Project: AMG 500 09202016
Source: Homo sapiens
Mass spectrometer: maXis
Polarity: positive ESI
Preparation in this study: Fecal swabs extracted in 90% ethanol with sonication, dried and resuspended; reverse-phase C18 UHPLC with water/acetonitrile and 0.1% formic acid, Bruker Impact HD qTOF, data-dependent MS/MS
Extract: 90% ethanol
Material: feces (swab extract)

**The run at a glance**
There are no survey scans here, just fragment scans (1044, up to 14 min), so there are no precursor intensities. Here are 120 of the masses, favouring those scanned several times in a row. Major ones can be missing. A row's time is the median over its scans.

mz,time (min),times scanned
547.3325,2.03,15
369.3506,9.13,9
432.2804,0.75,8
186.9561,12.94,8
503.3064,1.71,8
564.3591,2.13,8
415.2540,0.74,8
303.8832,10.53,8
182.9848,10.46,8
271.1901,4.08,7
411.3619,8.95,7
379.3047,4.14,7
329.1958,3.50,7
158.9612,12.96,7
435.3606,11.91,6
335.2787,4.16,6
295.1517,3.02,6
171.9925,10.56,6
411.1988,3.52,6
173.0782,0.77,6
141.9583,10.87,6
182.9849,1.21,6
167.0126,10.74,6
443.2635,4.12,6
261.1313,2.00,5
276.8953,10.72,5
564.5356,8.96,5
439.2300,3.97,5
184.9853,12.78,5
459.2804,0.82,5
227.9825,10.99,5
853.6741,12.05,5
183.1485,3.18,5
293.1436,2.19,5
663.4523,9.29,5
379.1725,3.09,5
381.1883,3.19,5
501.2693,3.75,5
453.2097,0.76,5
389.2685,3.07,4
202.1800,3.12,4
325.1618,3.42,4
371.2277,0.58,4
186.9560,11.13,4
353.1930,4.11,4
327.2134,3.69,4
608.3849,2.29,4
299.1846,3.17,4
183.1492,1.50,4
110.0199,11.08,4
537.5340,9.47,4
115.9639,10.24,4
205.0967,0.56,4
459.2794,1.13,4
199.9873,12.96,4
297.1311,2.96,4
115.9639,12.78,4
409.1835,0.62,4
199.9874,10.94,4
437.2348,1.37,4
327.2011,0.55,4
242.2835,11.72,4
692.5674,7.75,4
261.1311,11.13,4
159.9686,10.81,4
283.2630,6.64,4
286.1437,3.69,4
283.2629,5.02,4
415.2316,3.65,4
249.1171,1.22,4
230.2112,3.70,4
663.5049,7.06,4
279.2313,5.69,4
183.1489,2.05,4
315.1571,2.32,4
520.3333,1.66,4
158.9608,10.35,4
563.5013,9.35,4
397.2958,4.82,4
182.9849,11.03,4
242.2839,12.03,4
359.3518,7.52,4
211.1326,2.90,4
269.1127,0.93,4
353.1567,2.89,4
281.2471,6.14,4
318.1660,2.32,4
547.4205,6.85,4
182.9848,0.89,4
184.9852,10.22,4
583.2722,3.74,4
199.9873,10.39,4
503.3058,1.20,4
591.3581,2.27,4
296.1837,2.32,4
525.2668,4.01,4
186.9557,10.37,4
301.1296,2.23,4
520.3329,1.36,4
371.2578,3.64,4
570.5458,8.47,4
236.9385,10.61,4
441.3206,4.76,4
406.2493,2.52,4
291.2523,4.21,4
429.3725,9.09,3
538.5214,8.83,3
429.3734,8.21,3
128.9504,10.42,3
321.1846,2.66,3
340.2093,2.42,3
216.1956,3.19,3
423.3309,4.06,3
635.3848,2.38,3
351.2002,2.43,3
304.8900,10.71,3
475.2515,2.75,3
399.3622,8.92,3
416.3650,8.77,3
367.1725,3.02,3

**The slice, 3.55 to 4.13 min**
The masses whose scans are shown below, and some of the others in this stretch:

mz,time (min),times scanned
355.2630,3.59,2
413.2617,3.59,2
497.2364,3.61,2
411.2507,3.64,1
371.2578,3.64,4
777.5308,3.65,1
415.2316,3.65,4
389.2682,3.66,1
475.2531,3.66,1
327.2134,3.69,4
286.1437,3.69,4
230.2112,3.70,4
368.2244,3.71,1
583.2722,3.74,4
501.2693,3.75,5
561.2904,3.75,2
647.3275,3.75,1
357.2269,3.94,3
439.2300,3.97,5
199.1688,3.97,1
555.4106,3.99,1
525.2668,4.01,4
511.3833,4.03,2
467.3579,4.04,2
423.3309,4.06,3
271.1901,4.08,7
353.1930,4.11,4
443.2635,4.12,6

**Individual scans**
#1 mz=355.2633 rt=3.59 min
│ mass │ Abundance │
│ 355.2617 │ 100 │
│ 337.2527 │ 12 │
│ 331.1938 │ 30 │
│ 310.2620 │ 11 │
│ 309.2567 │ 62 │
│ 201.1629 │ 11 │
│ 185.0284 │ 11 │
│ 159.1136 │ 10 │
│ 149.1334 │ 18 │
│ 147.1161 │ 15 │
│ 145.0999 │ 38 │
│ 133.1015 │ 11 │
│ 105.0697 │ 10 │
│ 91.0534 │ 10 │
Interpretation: Tentatively 12-Ketolithocholic acid, CC(CCC(=O)O)C1CCC2C3CCC4CC(O)CCC4(C)C3CC(=O)C12C (C24H38O4, [M+H-2H2O]+). Class: Steroids and steroid derivatives.
Peak assignments:
- m/z 91.0534 C7H7+
- m/z 105.0697 C8H9+
- m/z 133.1015 C10H13+
- m/z 145.0999 C11H13+
- m/z 147.1161 C11H15+
- m/z 201.1629 C15H21+
- m/z 309.2567 C23H33+
- m/z 337.2527 C24H33O+
- m/z 355.2617 precursor
Candidates for C24H38O4 [M+H-2H2O]+, with the chance of each:
- 67% 12-Ketolithocholic acid, CC(CCC(=O)O)C1CCC2C3CCC4CC(O)CCC4(C)C3CC(=O)C12C
- 33% something else

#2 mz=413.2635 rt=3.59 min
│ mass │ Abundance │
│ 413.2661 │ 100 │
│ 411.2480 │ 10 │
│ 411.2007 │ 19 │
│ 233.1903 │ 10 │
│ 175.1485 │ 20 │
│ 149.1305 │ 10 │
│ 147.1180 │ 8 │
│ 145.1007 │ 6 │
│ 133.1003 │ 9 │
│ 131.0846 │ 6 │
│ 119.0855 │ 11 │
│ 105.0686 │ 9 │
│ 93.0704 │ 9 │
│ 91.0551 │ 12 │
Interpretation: Low-mass fragments fit 145.1007 C11H13+, 133.1003 C10H13+, 131.0846 C10H11+, 119.0855 C9H11+, 93.0704 C7H9+. No confident formula. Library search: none.

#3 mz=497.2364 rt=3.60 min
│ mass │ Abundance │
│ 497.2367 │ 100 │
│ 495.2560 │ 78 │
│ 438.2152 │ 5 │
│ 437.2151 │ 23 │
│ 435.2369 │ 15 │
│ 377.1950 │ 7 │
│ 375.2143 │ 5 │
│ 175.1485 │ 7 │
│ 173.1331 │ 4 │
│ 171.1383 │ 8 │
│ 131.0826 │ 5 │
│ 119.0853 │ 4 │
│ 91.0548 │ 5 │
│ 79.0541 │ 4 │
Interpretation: Best ion formula, uncertain: C23H38NaO10+.

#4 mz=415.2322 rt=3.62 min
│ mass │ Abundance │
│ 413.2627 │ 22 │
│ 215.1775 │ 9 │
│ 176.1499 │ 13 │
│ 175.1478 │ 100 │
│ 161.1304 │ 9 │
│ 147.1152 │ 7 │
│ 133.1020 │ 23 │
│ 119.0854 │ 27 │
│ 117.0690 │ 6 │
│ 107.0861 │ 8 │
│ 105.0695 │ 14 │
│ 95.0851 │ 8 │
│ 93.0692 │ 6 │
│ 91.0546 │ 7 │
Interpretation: Likely formula C21H34O8 ([M+H]+, ion C21H35O8+).
Peak assignments:
- m/z 91.0546 C7H7+
- m/z 93.0692 C7H9+
- m/z 95.0851 C7H11+
- m/z 105.0695 C8H9+
- m/z 107.0861 C8H11+
- m/z 117.0690 C9H9+
- m/z 119.0854 C9H11+
- m/z 175.1478 C13H19+
- m/z 215.1775 C16H23+
Candidates for C21H34O8 [M+H]+, with the chance of each:
- 11% CC(=O)OC(C)C=CC1=C(C)CC(OC2OC(CO)C(O)C(O)C2O)CC1(C)C (in silico)
- 89% something else

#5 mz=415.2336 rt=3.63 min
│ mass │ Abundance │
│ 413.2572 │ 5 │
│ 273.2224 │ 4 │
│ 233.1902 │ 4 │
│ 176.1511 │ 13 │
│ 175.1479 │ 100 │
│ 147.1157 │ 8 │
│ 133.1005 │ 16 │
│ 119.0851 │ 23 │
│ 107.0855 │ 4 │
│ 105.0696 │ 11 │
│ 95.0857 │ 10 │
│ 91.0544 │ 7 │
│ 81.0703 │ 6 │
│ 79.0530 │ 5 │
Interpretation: Likely formula C21H34O8 ([M+H]+, ion C21H35O8+).
Peak assignments:
- m/z 79.0530 C6H7+
- m/z 81.0703 C6H9+
- m/z 91.0544 C7H7+
- m/z 95.0857 C7H11+
- m/z 105.0696 C8H9+
- m/z 119.0851 C9H11+
- m/z 133.1005 C10H13+
- m/z 147.1157 C11H15+
- m/z 175.1479 C13H19+
Candidates for C21H34O8 [M+H]+, with the chance of each:
- 11% CC(=O)OC(C)C=CC1=C(C)CC(OC2OC(CO)C(O)C(O)C2O)CC1(C)C (in silico)
- 89% something else

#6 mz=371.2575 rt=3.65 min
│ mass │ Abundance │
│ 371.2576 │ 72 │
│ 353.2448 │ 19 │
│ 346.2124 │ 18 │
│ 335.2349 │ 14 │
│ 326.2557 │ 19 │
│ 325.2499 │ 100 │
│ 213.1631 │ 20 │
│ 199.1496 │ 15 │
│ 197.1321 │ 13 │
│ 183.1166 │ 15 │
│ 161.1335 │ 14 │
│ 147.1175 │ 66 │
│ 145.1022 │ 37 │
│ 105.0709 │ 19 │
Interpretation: The ion is C24H35O3+. This scan alone may not settle the call.
Peak assignments:
- m/z 183.1166 C14H15+
- m/z 197.1321 C15H17+
- m/z 213.1631 C16H21+
- m/z 325.2499 C23H33O+
- m/z 335.2349 C24H31O+
- m/z 353.2448 C24H33O2+
- m/z 371.2576 precursor

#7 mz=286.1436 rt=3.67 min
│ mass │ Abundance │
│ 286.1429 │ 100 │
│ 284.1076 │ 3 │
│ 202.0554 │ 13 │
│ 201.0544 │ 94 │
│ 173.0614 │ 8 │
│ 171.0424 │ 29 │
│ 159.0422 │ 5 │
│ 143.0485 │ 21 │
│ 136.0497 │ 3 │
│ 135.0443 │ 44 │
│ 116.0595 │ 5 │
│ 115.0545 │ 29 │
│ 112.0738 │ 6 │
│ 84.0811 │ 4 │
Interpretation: The ion is C17H20NO3+. This scan alone may not settle the call.
Peak assignments:
- m/z 84.0811 C5H10N+
- m/z 115.0545 C9H7+
- m/z 135.0443 C8H7O2+
- m/z 143.0485 C10H7O+
- m/z 201.0544 C12H9O3+
- m/z 286.1429 precursor

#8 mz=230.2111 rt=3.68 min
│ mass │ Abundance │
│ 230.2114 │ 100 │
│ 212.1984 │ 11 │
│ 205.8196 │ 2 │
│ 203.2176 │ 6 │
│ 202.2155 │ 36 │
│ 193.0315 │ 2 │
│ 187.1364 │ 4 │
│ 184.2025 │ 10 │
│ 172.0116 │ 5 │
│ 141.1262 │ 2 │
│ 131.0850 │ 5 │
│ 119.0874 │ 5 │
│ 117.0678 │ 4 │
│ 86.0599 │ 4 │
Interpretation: The ion is C13H28NO2+. This scan alone may not settle the call.

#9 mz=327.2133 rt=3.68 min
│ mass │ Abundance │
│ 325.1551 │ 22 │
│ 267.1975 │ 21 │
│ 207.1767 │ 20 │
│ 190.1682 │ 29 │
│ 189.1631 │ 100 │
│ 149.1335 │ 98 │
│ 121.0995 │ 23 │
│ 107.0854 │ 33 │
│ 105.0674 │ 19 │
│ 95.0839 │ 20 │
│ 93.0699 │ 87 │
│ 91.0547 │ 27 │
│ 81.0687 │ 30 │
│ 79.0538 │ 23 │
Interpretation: Low-mass fragments fit 107.0854 C8H11+, 93.0699 C7H9+, 91.0547 C7H7+, 79.0538 C6H7+. No confident formula. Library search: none.

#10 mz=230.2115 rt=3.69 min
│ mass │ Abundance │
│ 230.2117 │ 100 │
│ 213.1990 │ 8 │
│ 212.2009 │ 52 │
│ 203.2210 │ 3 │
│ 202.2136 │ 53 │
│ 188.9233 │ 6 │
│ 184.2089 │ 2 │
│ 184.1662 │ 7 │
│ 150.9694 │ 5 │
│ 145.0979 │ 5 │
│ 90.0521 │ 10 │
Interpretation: The ion is C13H28NO2+. This scan alone may not settle the call.

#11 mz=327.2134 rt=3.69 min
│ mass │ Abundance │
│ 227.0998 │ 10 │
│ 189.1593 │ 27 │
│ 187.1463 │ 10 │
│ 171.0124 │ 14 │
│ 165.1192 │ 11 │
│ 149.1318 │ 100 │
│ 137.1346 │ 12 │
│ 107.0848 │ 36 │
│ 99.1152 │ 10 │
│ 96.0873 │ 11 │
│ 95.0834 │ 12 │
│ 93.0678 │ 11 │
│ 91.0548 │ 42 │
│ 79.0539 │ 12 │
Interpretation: Low-mass fragments fit 149.1318 C11H17+, 107.0848 C8H11+, 91.0548 C7H7+, 79.0539 C6H7+. No confident formula. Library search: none.

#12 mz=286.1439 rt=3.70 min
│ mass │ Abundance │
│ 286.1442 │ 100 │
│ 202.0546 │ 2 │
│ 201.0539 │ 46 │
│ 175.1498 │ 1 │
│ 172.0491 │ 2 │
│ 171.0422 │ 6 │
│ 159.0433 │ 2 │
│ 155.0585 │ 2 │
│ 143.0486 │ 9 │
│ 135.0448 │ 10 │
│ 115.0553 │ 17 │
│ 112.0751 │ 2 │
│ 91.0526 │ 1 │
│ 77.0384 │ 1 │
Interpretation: The ion is C17H20NO3+. Class: Benzodioxoles. This scan alone may not settle the call.
Peak assignments:
- m/z 143.0486 C10H7O+
- m/z 159.0433 C10H7O2+
- m/z 201.0539 C12H9O3+
- m/z 286.1442 precursor

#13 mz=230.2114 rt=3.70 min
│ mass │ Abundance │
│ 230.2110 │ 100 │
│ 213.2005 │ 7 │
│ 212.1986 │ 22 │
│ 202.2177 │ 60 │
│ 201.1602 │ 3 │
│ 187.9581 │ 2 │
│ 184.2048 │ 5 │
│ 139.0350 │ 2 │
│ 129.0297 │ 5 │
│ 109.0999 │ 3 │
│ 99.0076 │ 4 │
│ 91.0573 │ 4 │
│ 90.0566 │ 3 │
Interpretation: The ion is C13H28NO2+. This scan alone may not settle the call.

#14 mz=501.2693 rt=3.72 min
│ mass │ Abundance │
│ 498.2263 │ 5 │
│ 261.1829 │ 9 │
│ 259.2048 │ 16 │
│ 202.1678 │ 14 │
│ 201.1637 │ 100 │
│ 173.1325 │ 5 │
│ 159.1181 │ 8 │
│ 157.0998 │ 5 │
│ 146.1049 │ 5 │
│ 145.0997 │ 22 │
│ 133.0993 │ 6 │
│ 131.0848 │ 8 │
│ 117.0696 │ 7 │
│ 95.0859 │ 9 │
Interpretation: Likely formula C25H40O10 ([M+H]+, ion C25H41O10+).
Peak assignments:
- m/z 95.0859 C7H11+
- m/z 117.0696 C9H9+
- m/z 131.0848 C10H11+
- m/z 157.0998 C12H13+
- m/z 173.1325 C13H17+
- m/z 201.1637 C15H21+
- m/z 259.2048 C18H27O+
- m/z 261.1829 C17H25O2+

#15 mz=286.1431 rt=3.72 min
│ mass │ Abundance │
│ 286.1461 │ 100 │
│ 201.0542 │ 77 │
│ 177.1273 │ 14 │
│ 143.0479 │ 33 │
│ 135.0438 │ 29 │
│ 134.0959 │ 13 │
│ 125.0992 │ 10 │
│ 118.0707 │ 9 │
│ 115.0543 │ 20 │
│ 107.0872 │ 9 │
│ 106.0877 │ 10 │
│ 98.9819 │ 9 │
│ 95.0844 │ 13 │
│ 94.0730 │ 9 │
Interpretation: Candidate ion formulas, none certain: C17H20NO3+ 0.85. If right, neutral C17H19NO3, [M+H]+. If C17H20NO3+: assigned ions: 201.0542 C12H9O3+, 177.1273 C12H17O+, 143.0479 C10H7O+, 135.0438 C8H7O2+, 134.0959 C9H12N+, 115.0543 C9H7+, 95.0844 C7H11+. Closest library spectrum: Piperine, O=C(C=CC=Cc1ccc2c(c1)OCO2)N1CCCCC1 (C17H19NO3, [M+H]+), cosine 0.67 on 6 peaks; too weak to name it.

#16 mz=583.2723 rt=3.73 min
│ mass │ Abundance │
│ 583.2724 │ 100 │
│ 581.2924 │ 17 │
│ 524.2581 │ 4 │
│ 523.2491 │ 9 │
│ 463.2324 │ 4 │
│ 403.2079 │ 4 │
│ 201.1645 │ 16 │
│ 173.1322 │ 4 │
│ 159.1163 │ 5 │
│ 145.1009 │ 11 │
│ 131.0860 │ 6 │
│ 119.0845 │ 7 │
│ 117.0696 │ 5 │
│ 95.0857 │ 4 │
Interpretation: Best ion formula, uncertain: C27H44NaO12+. This scan alone may not settle the call.
Peak assignments:
- m/z 95.0857 C7H11+
- m/z 117.0696 C9H9+
- m/z 119.0845 C9H11+
- m/z 131.0860 C10H11+
- m/z 145.1009 C11H13+
- m/z 159.1163 C12H15+
- m/z 173.1322 C13H17+
- m/z 201.1645 C15H21+
- m/z 403.2079 C21H32NaO6+
- m/z 463.2324 C25H35O8+
- m/z 523.2491 C25H40NaO10+
- m/z 583.2724 precursor

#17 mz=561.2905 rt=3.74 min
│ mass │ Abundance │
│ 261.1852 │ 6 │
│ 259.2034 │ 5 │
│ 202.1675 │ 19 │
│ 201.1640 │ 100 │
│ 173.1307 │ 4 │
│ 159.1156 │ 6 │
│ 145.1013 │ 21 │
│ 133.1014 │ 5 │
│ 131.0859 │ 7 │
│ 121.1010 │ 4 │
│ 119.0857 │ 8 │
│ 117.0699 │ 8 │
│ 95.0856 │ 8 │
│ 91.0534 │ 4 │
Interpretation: Best ion formula, uncertain: C27H45O12+. This ion alone may not settle the call.
Peak assignments:
- m/z 95.0856 C7H11+
- m/z 117.0699 C9H9+
- m/z 119.0857 C9H11+
- m/z 121.1010 C9H13+
- m/z 131.0859 C10H11+
- m/z 133.1014 C10H13+
- m/z 145.1013 C11H13+
- m/z 159.1156 C12H15+
- m/z 201.1640 C15H21+
- m/z 259.2034 C18H27O+
- m/z 261.1852 C17H25O2+

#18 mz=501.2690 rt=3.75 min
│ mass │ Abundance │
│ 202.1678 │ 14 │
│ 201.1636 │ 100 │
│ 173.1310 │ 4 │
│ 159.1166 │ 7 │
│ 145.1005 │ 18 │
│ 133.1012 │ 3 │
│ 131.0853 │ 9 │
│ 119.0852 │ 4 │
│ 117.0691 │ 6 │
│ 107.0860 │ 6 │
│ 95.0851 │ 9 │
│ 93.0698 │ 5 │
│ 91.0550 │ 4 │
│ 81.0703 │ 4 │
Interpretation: Best ion formula, uncertain: C25H41O10+.
Peak assignments:
- m/z 93.0698 C7H9+
- m/z 95.0851 C7H11+
- m/z 107.0860 C8H11+
- m/z 117.0691 C9H9+
- m/z 119.0852 C9H11+
- m/z 131.0853 C10H11+
- m/z 145.1005 C11H13+
- m/z 159.1166 C12H15+
- m/z 201.1636 C15H21+

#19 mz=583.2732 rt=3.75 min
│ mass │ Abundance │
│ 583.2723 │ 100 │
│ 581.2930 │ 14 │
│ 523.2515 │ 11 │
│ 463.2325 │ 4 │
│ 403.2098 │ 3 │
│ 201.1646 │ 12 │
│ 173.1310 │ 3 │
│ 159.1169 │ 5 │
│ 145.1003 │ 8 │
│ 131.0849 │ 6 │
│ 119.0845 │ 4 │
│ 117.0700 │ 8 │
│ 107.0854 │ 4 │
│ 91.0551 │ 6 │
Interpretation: Best ion formula, uncertain: C27H44NaO12+. This scan alone may not settle the call.
Peak assignments:
- m/z 107.0854 C8H11+
- m/z 117.0700 C9H9+
- m/z 119.0845 C9H11+
- m/z 131.0849 C10H11+
- m/z 145.1003 C11H13+
- m/z 159.1169 C12H15+
- m/z 173.1310 C13H17+
- m/z 403.2098 C21H32NaO6+
- m/z 463.2325 C25H35O8+
- m/z 583.2723 precursor

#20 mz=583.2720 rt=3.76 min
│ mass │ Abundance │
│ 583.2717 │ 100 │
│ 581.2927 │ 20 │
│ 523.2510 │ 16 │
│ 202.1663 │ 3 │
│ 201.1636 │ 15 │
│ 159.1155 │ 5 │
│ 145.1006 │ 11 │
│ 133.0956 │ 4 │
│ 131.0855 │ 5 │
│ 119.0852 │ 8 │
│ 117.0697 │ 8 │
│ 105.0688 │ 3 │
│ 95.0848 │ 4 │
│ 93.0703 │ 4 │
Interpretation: Best ion formula, uncertain: C27H44NaO12+. This scan alone may not settle the call.
Peak assignments:
- m/z 93.0703 C7H9+
- m/z 95.0848 C7H11+
- m/z 105.0688 C8H9+
- m/z 117.0697 C9H9+
- m/z 119.0852 C9H11+
- m/z 131.0855 C10H11+
- m/z 145.1006 C11H13+
- m/z 159.1155 C12H15+
- m/z 201.1636 C15H21+
- m/z 523.2510 C25H40NaO10+
- m/z 583.2717 precursor

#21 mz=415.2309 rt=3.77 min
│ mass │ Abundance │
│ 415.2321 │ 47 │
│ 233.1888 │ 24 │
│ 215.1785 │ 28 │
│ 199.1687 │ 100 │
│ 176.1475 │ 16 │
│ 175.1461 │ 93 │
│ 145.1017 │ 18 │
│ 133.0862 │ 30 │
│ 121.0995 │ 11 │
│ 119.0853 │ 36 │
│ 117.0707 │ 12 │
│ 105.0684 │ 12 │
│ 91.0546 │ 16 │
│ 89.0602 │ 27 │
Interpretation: Likely formula C21H34O8 ([M+H]+, ion C21H35O8+). This scan alone may not settle the call.
Peak assignments:
- m/z 89.0602 C4H9O2+
- m/z 91.0546 C7H7+
- m/z 119.0853 C9H11+
- m/z 133.0862 C6H13O3+
- m/z 145.1017 C11H13+
- m/z 199.1687 C12H23O2+
- m/z 215.1785 C16H23+
- m/z 233.1888 C16H25O+
- m/z 415.2321 precursor

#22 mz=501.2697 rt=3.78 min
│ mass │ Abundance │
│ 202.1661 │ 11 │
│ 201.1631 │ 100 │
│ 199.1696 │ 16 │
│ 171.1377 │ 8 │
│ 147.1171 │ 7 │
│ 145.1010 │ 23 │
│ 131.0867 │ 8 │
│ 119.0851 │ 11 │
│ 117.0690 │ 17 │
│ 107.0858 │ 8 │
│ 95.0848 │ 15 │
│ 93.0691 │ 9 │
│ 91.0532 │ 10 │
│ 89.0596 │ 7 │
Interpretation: Likely formula C25H40O10 ([M+H]+, ion C25H41O10+).
Peak assignments:
- m/z 89.0596 C4H9O2+
- m/z 91.0532 C7H7+
- m/z 93.0691 C7H9+
- m/z 95.0848 C7H11+
- m/z 107.0858 C8H11+
- m/z 117.0690 C9H9+
- m/z 119.0851 C9H11+
- m/z 145.1010 C11H13+
- m/z 147.1171 C11H15+
- m/z 171.1377 C10H19O2+
- m/z 199.1696 C12H23O2+
- m/z 201.1631 C15H21+

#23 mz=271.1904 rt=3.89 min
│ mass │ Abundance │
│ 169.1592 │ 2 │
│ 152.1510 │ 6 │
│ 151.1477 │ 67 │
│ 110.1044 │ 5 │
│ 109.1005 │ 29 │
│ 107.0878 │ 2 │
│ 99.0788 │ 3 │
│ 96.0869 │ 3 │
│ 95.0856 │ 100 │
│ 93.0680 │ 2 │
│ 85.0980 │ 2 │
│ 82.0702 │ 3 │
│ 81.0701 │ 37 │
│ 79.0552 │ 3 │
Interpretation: Likely formula C15H26O4 ([M+H]+, ion C15H27O4+).
Peak assignments:
- m/z 81.0701 C6H9+
- m/z 95.0856 C7H11+
- m/z 109.1005 C8H13+
- m/z 151.1477 C11H19+

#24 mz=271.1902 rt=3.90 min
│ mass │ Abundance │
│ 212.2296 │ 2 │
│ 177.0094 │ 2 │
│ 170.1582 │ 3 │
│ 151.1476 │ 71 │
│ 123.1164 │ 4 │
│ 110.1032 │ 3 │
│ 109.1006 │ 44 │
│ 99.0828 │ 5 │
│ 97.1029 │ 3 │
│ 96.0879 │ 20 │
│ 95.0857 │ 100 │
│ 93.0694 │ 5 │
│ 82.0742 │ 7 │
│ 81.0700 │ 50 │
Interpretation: Likely formula C15H26O4 ([M+H]+, ion C15H27O4+).
Peak assignments:
- m/z 81.0700 C6H9+
- m/z 93.0694 C7H9+
- m/z 95.0857 C7H11+
- m/z 109.1006 C8H13+
- m/z 151.1476 C11H19+

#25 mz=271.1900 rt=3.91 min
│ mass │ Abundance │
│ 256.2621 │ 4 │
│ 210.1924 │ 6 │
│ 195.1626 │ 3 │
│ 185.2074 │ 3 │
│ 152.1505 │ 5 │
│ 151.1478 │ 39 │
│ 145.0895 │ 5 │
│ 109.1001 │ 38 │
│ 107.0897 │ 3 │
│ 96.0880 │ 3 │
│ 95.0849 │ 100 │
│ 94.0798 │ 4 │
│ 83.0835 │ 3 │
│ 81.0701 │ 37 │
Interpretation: Likely formula C15H26O4 ([M+H]+, ion C15H27O4+).
Peak assignments:
- m/z 81.0701 C6H9+
- m/z 95.0849 C7H11+
- m/z 109.1001 C8H13+
- m/z 151.1478 C11H19+

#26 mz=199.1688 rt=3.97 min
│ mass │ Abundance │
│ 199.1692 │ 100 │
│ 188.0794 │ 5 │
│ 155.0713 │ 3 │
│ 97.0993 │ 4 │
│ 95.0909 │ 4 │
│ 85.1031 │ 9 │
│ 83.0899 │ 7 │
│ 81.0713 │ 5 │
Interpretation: Best ion formula, uncertain: C12H23O2+. This scan alone may not settle the call.

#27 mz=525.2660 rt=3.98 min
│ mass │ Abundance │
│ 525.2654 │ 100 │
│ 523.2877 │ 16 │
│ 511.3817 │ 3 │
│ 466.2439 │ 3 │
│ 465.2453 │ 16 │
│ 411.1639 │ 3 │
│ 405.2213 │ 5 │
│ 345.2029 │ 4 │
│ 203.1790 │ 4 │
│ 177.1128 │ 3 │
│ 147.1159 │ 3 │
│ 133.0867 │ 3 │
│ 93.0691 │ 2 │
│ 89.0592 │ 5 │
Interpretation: Best ion formula, uncertain: C25H42NaO10+. This scan alone may not settle the call.
Peak assignments:
- m/z 89.0592 C4H9O2+
- m/z 93.0691 C7H9+
- m/z 147.1159 C11H15+
- m/z 203.1790 C15H23+
- m/z 345.2029 C19H30NaO4+
- m/z 405.2213 C21H34NaO6+
- m/z 411.1639 C18H28NaO9+
- m/z 465.2453 C23H38NaO8+
- m/z 525.2654 precursor

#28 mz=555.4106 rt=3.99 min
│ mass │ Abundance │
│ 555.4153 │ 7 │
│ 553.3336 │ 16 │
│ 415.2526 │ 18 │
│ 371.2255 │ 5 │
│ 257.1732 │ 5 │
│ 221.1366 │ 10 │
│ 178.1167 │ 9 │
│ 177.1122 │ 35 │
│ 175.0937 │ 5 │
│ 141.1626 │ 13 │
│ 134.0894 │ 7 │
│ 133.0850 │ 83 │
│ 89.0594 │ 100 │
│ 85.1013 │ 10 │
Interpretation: Likely formula C28H58O10 ([M+H]+, ion C28H59O10+).
Peak assignments:
- m/z 85.1013 C6H13+
- m/z 89.0594 C4H9O2+
- m/z 133.0850 C6H13O3+
- m/z 141.1626 C10H21+
- m/z 177.1122 C8H17O4+
- m/z 221.1366 C10H21O5+
- m/z 257.1732 C14H25O4+
- m/z 371.2255 C16H35O9+
- m/z 415.2526 C18H39O10+
- m/z 555.4153 precursor
Candidates for C28H58O10 [M+H]+, with the chance of each:
- 21% CCCCCCCCCCOCCOCCOCCOCCOCCOCCOCCOCCOCCO
- 4% CC(C)CCCCCCCOCCOCCOCCOCCOCCOCCOCCOCCOCCO
- 3% CCCCCCCCC(C)OCCOCCOCCOCCOCCOCCOCCOCCOCCO (in silico)
- 72% something else

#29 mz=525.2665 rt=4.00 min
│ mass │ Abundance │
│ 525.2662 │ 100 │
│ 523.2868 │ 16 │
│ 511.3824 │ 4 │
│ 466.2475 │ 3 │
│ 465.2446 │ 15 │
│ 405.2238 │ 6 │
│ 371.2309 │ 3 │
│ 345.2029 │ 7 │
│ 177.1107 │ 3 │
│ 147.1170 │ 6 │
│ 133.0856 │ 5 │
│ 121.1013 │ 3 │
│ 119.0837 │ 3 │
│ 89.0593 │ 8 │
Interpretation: Best ion formula, uncertain: C25H42NaO10+. This scan alone may not settle the call.
Peak assignments:
- m/z 89.0593 C4H9O2+
- m/z 121.1013 C9H13+
- m/z 133.0856 C6H13O3+
- m/z 147.1170 C11H15+
- m/z 177.1107 C8H17O4+
- m/z 345.2029 C19H30NaO4+
- m/z 465.2446 C23H38NaO8+
- m/z 525.2662 precursor

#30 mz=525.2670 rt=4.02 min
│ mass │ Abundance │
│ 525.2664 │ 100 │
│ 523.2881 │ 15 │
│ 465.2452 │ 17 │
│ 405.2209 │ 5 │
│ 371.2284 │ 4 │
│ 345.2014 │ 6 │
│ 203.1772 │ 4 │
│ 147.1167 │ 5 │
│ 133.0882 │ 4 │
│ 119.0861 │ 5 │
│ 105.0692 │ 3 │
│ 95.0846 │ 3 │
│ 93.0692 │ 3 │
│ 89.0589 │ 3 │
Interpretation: Best ion formula, uncertain: C25H42NaO10+. This scan alone may not settle the call.
Peak assignments:
- m/z 89.0589 C4H9O2+
- m/z 93.0692 C7H9+
- m/z 95.0846 C7H11+
- m/z 105.0692 C8H9+
- m/z 119.0861 C9H11+
- m/z 147.1167 C11H15+
- m/z 345.2014 C19H30NaO4+
- m/z 371.2284 C16H35O9+
- m/z 405.2209 C21H34NaO6+
- m/z 465.2452 C23H38NaO8+
- m/z 525.2664 precursor

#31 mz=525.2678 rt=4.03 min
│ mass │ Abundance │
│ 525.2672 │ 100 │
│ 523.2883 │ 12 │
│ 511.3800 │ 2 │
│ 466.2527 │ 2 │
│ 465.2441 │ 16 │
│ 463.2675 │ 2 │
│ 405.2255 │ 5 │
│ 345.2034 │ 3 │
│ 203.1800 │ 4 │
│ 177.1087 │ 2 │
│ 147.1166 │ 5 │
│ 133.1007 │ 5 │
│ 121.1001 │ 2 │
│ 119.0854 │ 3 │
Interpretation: Best ion formula, uncertain: C25H42NaO10+. This scan alone may not settle the call.
Peak assignments:
- m/z 119.0854 C9H11+
- m/z 121.1001 C9H13+
- m/z 133.1007 C10H13+
- m/z 147.1166 C11H15+
- m/z 203.1800 C15H23+
- m/z 345.2034 C19H30NaO4+
- m/z 463.2675 C24H40NaO7+
- m/z 465.2441 C23H38NaO8+
- m/z 525.2672 precursor

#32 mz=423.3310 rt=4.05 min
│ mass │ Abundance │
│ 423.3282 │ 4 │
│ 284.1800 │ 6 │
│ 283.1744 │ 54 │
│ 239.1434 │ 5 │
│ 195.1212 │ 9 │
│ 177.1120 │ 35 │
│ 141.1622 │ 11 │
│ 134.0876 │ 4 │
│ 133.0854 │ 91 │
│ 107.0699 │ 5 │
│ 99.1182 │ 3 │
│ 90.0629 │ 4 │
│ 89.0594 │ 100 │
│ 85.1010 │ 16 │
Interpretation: [M+H]+ of C22H46O7; a weak lead is CCCCCCCCCCOCCOCCOCCOCCOCCOCCO or something close to it.
Peak assignments:
- m/z 85.1010 C6H13+
- m/z 89.0594 C4H9O2+
- m/z 107.0699 C4H11O3+
- m/z 133.0854 C6H13O3+
- m/z 177.1120 C8H17O4+
- m/z 195.1212 C8H19O5+
- m/z 283.1744 C12H27O7+
- m/z 423.3282 precursor

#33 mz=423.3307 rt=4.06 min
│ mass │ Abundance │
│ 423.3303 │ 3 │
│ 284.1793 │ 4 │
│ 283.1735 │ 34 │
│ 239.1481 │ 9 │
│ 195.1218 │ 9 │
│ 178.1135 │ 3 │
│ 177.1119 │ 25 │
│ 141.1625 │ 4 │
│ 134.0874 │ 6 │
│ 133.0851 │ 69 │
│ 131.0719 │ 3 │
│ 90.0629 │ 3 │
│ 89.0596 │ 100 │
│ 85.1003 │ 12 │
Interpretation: [M+H]+ of C22H46O7; a weak lead is CCCCCCCCCCOCCOCCOCCOCCOCCOCCO or something close to it.
Peak assignments:
- m/z 85.1003 C6H13+
- m/z 89.0596 C4H9O2+
- m/z 133.0851 C6H13O3+
- m/z 141.1625 C10H21+
- m/z 177.1119 C8H17O4+
- m/z 195.1218 C8H19O5+
- m/z 239.1481 C10H23O6+
- m/z 283.1735 C12H27O7+
- m/z 423.3303 precursor

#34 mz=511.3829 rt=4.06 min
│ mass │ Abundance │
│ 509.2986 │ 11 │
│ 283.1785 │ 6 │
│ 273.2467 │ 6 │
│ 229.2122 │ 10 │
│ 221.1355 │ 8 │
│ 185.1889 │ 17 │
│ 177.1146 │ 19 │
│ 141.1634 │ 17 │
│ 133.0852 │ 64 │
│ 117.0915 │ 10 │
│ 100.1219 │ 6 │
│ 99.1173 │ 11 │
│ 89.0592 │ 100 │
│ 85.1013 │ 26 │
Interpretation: Best ion formula, uncertain: C26H55O9+.
Peak assignments:
- m/z 85.1013 C6H13+
- m/z 89.0592 C4H9O2+
- m/z 99.1173 C7H15+
- m/z 117.0915 C6H13O2+
- m/z 133.0852 C6H13O3+
- m/z 141.1634 C10H21+
- m/z 185.1889 C12H25O+
Candidates for C26H54O9 [M+H]+, with the chance of each:
- 32% CCCCCCCCCCOCCOCCOCCOCCOCCOCCOCCOCCO
- 3% CC(C)CCCCCCCOCCOCCOCCOCCOCCOCCOCCOCCO
- 65% something else

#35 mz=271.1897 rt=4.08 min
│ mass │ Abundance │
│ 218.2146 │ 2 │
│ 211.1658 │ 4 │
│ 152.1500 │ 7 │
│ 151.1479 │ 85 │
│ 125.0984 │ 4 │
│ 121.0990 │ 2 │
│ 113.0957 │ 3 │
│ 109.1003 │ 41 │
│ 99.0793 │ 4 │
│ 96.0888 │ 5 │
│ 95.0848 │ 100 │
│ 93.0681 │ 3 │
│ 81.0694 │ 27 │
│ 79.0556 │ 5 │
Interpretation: Likely formula C15H26O4 ([M+H]+, ion C15H27O4+).
Peak assignments:
- m/z 81.0694 C6H9+
- m/z 95.0848 C7H11+
- m/z 109.1003 C8H13+
- m/z 151.1479 C11H19+

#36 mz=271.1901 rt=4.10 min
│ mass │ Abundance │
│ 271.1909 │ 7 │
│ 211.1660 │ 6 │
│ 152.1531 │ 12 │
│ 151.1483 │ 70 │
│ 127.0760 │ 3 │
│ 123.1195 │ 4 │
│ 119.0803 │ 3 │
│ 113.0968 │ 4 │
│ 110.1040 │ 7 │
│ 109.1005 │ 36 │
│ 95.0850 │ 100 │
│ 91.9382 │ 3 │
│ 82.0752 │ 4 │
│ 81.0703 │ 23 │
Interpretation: Likely formula C15H26O4 ([M+H]+, ion C15H27O4+).
Peak assignments:
- m/z 81.0703 C6H9+
- m/z 95.0850 C7H11+
- m/z 109.1005 C8H13+
- m/z 113.0968 C7H13O+
- m/z 151.1483 C11H19+
- m/z 271.1909 precursor

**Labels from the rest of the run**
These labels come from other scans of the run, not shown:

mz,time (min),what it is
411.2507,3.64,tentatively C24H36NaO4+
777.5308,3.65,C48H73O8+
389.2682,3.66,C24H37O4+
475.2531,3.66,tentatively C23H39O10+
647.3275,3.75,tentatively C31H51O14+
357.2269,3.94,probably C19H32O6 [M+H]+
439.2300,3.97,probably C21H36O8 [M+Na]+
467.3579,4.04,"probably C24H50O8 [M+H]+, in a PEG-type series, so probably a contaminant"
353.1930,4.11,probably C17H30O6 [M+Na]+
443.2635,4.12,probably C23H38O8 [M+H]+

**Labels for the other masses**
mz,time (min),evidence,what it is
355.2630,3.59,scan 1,"tentatively 12-Ketolithocholic acid, C24H38O4 [M+H-2H2O]+"
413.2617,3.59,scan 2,unlabelled
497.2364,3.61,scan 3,tentatively C23H38NaO10+
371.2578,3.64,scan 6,probably C24H35O3+
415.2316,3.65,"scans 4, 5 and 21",probably C21H34O8 [M+H]+
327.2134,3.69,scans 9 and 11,unlabelled
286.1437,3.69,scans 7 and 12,probably C17H20NO3+
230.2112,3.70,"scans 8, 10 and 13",probably C13H28NO2+
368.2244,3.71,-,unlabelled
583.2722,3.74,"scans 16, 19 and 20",tentatively C27H44NaO12+
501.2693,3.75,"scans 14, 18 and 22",probably C25H40O10 [M+H]+
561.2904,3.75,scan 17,tentatively C27H45O12+
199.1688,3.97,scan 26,tentatively C12H23O2+
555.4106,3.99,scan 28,"probably C28H58O10 [M+H]+, in a PEG-type series, so probably a contaminant"
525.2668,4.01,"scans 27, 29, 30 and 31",tentatively C25H42NaO10+
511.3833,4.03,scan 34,"tentatively C26H55O9+, in a PEG-type series, so probably a contaminant"
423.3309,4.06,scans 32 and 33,"tentatively CCCCCCCCCCOCCOCCOCCOCCOCCOCCO or an isomer, C22H46O7 [M+H]+, usually a lab contaminant"
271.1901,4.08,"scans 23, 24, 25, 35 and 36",probably C15H26O4 [M+H]+